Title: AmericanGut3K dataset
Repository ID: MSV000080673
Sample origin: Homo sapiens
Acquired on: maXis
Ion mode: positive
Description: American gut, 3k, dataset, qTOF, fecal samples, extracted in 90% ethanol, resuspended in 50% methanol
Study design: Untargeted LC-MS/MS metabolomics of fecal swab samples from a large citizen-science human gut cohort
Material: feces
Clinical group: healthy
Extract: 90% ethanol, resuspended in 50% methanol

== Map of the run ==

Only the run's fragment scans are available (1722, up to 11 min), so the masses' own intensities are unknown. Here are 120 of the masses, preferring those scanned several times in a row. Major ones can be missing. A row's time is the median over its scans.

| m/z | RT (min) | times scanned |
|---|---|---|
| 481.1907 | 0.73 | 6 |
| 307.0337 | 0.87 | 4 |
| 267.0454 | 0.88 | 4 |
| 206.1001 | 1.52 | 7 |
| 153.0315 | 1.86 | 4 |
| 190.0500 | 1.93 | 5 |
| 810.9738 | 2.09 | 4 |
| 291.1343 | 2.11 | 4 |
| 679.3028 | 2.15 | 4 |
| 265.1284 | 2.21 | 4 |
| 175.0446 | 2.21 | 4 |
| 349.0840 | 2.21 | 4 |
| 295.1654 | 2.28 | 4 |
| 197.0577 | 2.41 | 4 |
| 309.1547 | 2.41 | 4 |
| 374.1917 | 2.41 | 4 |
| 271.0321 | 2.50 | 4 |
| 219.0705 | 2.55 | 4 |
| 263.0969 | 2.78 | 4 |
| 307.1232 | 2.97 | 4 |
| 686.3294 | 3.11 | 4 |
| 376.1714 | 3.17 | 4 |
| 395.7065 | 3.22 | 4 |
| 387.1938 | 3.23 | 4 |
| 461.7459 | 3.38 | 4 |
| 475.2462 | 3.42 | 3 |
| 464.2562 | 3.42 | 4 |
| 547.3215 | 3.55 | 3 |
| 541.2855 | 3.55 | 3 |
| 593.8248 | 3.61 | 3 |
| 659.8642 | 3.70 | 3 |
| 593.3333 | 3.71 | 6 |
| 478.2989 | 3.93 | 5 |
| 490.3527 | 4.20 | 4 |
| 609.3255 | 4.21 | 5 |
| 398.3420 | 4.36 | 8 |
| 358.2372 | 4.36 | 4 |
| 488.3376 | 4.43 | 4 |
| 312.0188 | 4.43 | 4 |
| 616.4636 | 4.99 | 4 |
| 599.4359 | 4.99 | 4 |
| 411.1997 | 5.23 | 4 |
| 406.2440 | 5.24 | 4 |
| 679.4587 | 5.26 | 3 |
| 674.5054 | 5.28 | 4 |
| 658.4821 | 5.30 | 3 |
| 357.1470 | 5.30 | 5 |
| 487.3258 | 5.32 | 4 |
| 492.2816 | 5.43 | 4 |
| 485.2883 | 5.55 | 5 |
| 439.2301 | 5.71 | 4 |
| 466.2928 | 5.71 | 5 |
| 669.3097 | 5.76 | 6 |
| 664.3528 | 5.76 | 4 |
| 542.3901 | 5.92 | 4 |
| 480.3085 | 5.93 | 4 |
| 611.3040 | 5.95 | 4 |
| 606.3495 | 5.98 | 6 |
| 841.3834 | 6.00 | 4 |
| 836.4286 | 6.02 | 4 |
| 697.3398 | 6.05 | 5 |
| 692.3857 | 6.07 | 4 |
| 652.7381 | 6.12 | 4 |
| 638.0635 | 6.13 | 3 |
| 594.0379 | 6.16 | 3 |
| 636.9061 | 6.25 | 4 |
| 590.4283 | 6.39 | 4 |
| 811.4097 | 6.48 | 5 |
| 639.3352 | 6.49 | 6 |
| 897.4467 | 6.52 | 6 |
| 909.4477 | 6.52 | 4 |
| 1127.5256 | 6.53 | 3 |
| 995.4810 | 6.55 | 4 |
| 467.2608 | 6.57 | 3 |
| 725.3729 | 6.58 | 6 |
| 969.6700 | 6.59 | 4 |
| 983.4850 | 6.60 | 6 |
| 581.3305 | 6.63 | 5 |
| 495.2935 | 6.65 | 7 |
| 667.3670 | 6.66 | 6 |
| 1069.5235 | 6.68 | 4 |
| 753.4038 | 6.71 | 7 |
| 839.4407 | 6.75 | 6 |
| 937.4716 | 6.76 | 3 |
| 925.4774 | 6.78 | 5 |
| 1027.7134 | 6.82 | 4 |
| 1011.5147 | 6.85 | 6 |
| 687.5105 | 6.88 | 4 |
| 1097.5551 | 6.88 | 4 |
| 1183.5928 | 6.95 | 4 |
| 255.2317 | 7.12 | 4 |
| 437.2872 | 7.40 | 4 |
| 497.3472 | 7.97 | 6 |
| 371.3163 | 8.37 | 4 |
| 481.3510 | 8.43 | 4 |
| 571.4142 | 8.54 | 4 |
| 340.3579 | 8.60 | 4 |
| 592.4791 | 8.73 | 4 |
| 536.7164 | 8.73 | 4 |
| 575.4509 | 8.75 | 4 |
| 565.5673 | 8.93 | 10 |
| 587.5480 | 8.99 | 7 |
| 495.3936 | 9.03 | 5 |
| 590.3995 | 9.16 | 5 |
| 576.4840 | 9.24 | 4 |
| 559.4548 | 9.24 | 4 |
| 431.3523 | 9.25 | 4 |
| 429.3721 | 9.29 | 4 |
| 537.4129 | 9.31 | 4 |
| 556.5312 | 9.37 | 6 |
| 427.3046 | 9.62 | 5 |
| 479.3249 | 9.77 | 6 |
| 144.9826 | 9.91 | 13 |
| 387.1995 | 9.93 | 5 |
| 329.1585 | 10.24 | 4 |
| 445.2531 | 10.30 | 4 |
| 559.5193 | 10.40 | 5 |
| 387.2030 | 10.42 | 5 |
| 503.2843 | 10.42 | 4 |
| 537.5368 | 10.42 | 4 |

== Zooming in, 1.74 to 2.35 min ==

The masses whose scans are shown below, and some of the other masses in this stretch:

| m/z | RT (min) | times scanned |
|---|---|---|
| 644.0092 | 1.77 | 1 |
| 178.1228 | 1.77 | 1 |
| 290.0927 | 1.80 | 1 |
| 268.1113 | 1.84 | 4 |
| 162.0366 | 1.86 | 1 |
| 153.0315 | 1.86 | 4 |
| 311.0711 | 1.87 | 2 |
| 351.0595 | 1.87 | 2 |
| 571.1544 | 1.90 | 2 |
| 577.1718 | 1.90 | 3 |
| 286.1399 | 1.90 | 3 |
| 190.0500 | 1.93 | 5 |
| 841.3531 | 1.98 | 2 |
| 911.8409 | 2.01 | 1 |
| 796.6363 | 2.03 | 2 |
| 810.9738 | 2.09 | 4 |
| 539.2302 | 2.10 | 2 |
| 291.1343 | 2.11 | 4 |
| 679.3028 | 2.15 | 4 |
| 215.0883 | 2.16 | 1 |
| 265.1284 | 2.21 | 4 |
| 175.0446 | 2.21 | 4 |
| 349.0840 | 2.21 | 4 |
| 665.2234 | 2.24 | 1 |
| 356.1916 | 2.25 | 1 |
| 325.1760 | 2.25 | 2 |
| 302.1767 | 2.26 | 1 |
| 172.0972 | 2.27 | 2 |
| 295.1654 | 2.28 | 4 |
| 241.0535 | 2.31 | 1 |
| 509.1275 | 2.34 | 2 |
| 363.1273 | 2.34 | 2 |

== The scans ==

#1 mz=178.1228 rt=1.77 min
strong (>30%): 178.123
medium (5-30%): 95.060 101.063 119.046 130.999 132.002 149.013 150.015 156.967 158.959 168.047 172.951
The ion is C11H16NO+. A better scan would help confirm this.

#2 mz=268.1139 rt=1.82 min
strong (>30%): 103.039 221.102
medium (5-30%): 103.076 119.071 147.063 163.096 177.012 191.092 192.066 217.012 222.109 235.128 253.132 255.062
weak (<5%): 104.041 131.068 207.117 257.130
Losses from the precursor: CH2O2 to 222.109. Small ions: 103.039 C4H7O3+.

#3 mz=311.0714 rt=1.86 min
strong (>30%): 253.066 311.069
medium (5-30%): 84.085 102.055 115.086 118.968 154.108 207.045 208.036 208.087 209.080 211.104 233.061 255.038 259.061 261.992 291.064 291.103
Losses from the precursor: HF to 291.064. Small ions: 102.055 C4H8NO2+.

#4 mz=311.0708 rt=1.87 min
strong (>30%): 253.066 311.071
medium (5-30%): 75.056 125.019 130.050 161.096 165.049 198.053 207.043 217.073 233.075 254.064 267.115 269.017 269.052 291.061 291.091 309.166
Small ions: 130.050 C5H8NO3+, 75.056 C2H7N2O+.

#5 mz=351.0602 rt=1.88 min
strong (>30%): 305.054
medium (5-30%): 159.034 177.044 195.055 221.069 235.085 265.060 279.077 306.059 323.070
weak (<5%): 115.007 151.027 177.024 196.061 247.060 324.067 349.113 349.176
Tentative formulas, best first: C10H15N4O8S+, score 0.17. Losses from the precursor: CH2O2 to 305.054.

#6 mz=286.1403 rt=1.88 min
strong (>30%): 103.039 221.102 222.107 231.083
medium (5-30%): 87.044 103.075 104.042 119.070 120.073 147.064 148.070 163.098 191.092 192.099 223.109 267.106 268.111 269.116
Small ions: 119.070 C5H11O3+, 103.039 C4H7O3+, 87.044 C4H7O2+.

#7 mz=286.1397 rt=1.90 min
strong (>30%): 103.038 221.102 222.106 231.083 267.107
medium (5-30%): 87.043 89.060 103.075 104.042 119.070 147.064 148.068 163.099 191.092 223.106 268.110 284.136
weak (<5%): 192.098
Small ions: 119.070 C5H11O3+, 103.038 C4H7O3+, 89.060 C4H9O2+, 87.043 C4H7O2+.

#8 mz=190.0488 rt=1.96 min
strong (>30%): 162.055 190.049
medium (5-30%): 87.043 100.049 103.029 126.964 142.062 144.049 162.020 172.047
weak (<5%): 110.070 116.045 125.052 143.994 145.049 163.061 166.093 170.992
C10H8NO3+; most likely C10H7NO3 as [M+H]+. No structure assigned. A better scan would help confirm this. (p = 0.93).
Peaks: 162.055 = C9H8NO2+ | 190.049 = C10H8NO3+ (precursor)
Chance of each structure for C10H7NO3 [M+H]+: Kynurenic acid, O=C(O)c1cc(=O)c2ccccc2[nH]1 45% | 8-hydroxy-2-quinolinecarboxylic acid, O=C(O)c1ccc2cccc(O)c2n1 6% | something else 49%

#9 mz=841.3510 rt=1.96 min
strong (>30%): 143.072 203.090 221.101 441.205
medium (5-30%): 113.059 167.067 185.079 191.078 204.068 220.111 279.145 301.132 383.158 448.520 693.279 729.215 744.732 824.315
Ion formula probably C33H61O24+. A better scan would help confirm this.

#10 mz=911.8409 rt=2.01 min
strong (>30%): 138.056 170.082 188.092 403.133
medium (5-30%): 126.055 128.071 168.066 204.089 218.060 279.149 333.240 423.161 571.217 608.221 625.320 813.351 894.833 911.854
Small ions: 170.082 C8H12NO3+, 168.066 C8H10NO3+, 128.071 C6H10NO2+.

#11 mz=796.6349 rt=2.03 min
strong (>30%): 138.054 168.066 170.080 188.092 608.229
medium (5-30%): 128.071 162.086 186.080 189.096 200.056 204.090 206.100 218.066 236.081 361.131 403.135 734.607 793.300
Small ions: 168.066 C8H10NO3+, 128.071 C6H10NO2+.

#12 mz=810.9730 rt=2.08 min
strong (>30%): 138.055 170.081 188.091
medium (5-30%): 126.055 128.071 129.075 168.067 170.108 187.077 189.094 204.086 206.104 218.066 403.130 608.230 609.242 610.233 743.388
Small ions: 170.081 C8H12NO3+, 138.055 C7H8NO2+, 128.071 C6H10NO2+.

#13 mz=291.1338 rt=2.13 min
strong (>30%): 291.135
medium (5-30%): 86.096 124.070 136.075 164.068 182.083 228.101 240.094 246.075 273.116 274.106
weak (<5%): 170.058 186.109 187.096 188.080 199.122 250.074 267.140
C15H19N2O4+; most likely C15H18N2O4 as [M+H]+. No structure assigned.

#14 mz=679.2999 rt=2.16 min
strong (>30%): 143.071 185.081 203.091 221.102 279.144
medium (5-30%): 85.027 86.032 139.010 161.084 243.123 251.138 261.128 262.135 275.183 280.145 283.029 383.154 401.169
C27H51O19+; most likely C27H50O19 as [M+H]+. No structure assigned. A better scan would help confirm this. (p = 0.74).
Peaks: 185.081 = C9H13O4+ | 203.091 = C9H15O5+ | 221.102 = C9H17O6+ | 243.123 = C12H19O5+ | 261.128 = C19H17O+ | 275.183 = C14H27O5+ | 279.144 = C12H23O7+ | 283.029 = C8H11O11+ | 383.154 = C15H27O11+

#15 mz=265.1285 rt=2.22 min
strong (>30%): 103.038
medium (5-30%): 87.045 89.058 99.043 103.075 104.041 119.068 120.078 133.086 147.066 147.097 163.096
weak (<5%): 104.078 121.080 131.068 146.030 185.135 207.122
C11H21O7+; most likely C11H20O7 as [M+H]+. No structure assigned. (p = 0.72).
Peaks: 87.045 = C4H7O2+ | 99.043 = C5H7O2+ | 103.038 = C4H7O3+ | 103.075 = C5H11O2+ | 163.096 = C7H15O4+
Chance of each structure for C11H20O7 [M+H]+: 1,3,6,9,12,15-hexaoxacycloheptadecan-4-one, O=C1COCCOCCOCCOCCOCO1 23% | O=C1COCOCCOCCOCCOCCO1 (in silico) 4% | something else 73%

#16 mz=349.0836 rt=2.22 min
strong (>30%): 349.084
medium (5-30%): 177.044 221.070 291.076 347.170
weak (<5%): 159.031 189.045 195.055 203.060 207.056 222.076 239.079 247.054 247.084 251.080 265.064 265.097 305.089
Likely metal adduct ion. (p = 0.53)

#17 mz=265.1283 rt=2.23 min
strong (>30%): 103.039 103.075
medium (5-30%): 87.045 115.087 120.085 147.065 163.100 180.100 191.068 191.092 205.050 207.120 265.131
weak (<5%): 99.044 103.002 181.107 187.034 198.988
C11H21O7+; most likely C11H20O7 as [M+H]+. No structure assigned. (p = 0.72).
Peaks: 87.045 = C4H7O2+ | 99.044 = C5H7O2+ | 103.002 = C3H3O4+ | 103.039 = C4H7O3+ | 103.075 = C5H11O2+ | 147.065 = C6H11O4+ | 181.107 = C7H17O5+ | 191.092 = C8H15O5+ | 265.131 = C11H21O7+ (precursor)
Chance of each structure for C11H20O7 [M+H]+: 1,3,6,9,12,15-hexaoxacycloheptadecan-4-one, O=C1COCCOCCOCCOCCOCO1 23% | O=C1COCOCCOCCOCCOCCO1 (in silico) 4% | something else 73%

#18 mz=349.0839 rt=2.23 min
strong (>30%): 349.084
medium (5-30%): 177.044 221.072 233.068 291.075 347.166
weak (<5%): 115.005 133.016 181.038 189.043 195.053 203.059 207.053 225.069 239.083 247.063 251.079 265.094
Likely metal adduct ion. (p = 0.53)

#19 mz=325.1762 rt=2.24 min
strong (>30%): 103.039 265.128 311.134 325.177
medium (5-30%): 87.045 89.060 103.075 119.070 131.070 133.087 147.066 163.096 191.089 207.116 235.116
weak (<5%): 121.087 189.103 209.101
Ion formula probably C16H25N2O5+. A better scan would help confirm this.

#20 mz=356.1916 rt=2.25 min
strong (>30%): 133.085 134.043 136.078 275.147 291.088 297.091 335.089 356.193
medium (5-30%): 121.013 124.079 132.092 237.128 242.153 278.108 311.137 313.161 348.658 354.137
No annotation.

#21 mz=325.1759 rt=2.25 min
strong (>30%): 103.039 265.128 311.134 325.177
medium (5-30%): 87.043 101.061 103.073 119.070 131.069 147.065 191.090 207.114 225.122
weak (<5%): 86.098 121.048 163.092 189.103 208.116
Ion formula probably C16H25N2O5+. A better scan would help confirm this.

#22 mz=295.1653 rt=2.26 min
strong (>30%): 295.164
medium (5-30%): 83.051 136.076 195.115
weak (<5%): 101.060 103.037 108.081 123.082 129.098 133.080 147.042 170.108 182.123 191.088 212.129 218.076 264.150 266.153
Ion formula probably C15H23N2O4+. A better scan would help confirm this.

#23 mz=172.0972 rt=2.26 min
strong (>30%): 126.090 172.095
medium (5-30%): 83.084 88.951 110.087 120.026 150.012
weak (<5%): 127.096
C8H14NO3+; most likely C8H13NO3 as [M+H]+. No structure assigned. A better scan would help confirm this. (p = 0.92).
Peaks: 126.090 = C7H12NO+ | 172.095 = C8H14NO3+ (precursor)
Chance of each structure for C8H13NO3 [M+H]+: Levetiracetam acid, CCC(C(=O)O)N1CCCC1=O 34% | 2-hexenoylglycine, CCCC=CC(=O)C(N)C(=O)O 3% | diethadione, CCC1(CC)COC(=O)NC1=O 3% | something else 60%

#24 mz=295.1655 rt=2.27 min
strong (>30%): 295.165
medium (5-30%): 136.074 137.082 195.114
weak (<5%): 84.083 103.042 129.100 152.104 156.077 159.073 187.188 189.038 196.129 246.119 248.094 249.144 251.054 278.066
The ion is C15H23N2O4+. A better scan would help confirm this.

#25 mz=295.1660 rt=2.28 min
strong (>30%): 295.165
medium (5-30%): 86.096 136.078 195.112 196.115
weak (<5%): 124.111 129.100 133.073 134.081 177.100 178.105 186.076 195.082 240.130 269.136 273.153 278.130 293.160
Ion formula probably C15H23N2O4+.

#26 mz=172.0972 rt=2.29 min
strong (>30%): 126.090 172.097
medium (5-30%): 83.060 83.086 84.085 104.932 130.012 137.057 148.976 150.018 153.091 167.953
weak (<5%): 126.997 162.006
The ion is C8H14NO3+.

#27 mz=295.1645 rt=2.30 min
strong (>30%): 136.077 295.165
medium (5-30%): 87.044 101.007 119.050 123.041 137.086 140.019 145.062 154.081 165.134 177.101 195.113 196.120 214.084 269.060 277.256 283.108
The ion is C15H23N2O4+. A better scan would help confirm this.

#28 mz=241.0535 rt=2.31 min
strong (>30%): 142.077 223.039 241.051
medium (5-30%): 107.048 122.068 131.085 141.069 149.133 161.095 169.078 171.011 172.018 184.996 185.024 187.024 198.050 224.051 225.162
Small ions: 131.085 C10H11+.

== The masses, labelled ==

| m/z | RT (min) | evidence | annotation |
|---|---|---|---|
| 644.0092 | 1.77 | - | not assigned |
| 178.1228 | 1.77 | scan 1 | probably C11H16NO+ |
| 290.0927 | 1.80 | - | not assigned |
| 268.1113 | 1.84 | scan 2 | not assigned |
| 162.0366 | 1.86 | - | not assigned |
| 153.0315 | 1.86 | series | probably an ethoxylated polymer, one of a series with steps of C2H4O |
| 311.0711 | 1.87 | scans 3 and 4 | not assigned |
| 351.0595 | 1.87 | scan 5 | not assigned |
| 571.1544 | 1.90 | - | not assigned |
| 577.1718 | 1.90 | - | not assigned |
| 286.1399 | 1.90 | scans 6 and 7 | not assigned |
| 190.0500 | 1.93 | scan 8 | probably C10H7NO3 [M+H]+ |
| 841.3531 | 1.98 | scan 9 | tentatively C33H61O24+ |
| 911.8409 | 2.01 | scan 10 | not assigned |
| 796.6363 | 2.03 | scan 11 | not assigned |
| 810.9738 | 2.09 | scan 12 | not assigned |
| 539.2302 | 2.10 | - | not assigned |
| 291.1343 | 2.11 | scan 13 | probably C15H18N2O4 [M+H]+ |
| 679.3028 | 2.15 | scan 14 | probably C27H50O19 [M+H]+ |
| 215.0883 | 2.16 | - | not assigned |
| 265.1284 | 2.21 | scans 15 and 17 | probably C11H20O7 [M+H]+ |
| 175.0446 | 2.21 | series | probably an ethoxylated polymer, one of a series with steps of C2H4O |
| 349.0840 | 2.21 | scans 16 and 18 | probably a metal adduct ion |
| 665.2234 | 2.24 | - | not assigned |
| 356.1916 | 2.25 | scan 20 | not assigned |
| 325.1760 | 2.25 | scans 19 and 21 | tentatively C16H25N2O5+ |
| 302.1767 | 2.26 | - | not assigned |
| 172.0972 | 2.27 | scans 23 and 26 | probably C8H13NO3 [M+H]+ |
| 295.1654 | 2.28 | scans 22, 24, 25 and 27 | tentatively C15H23N2O4+ |
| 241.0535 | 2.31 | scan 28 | not assigned |
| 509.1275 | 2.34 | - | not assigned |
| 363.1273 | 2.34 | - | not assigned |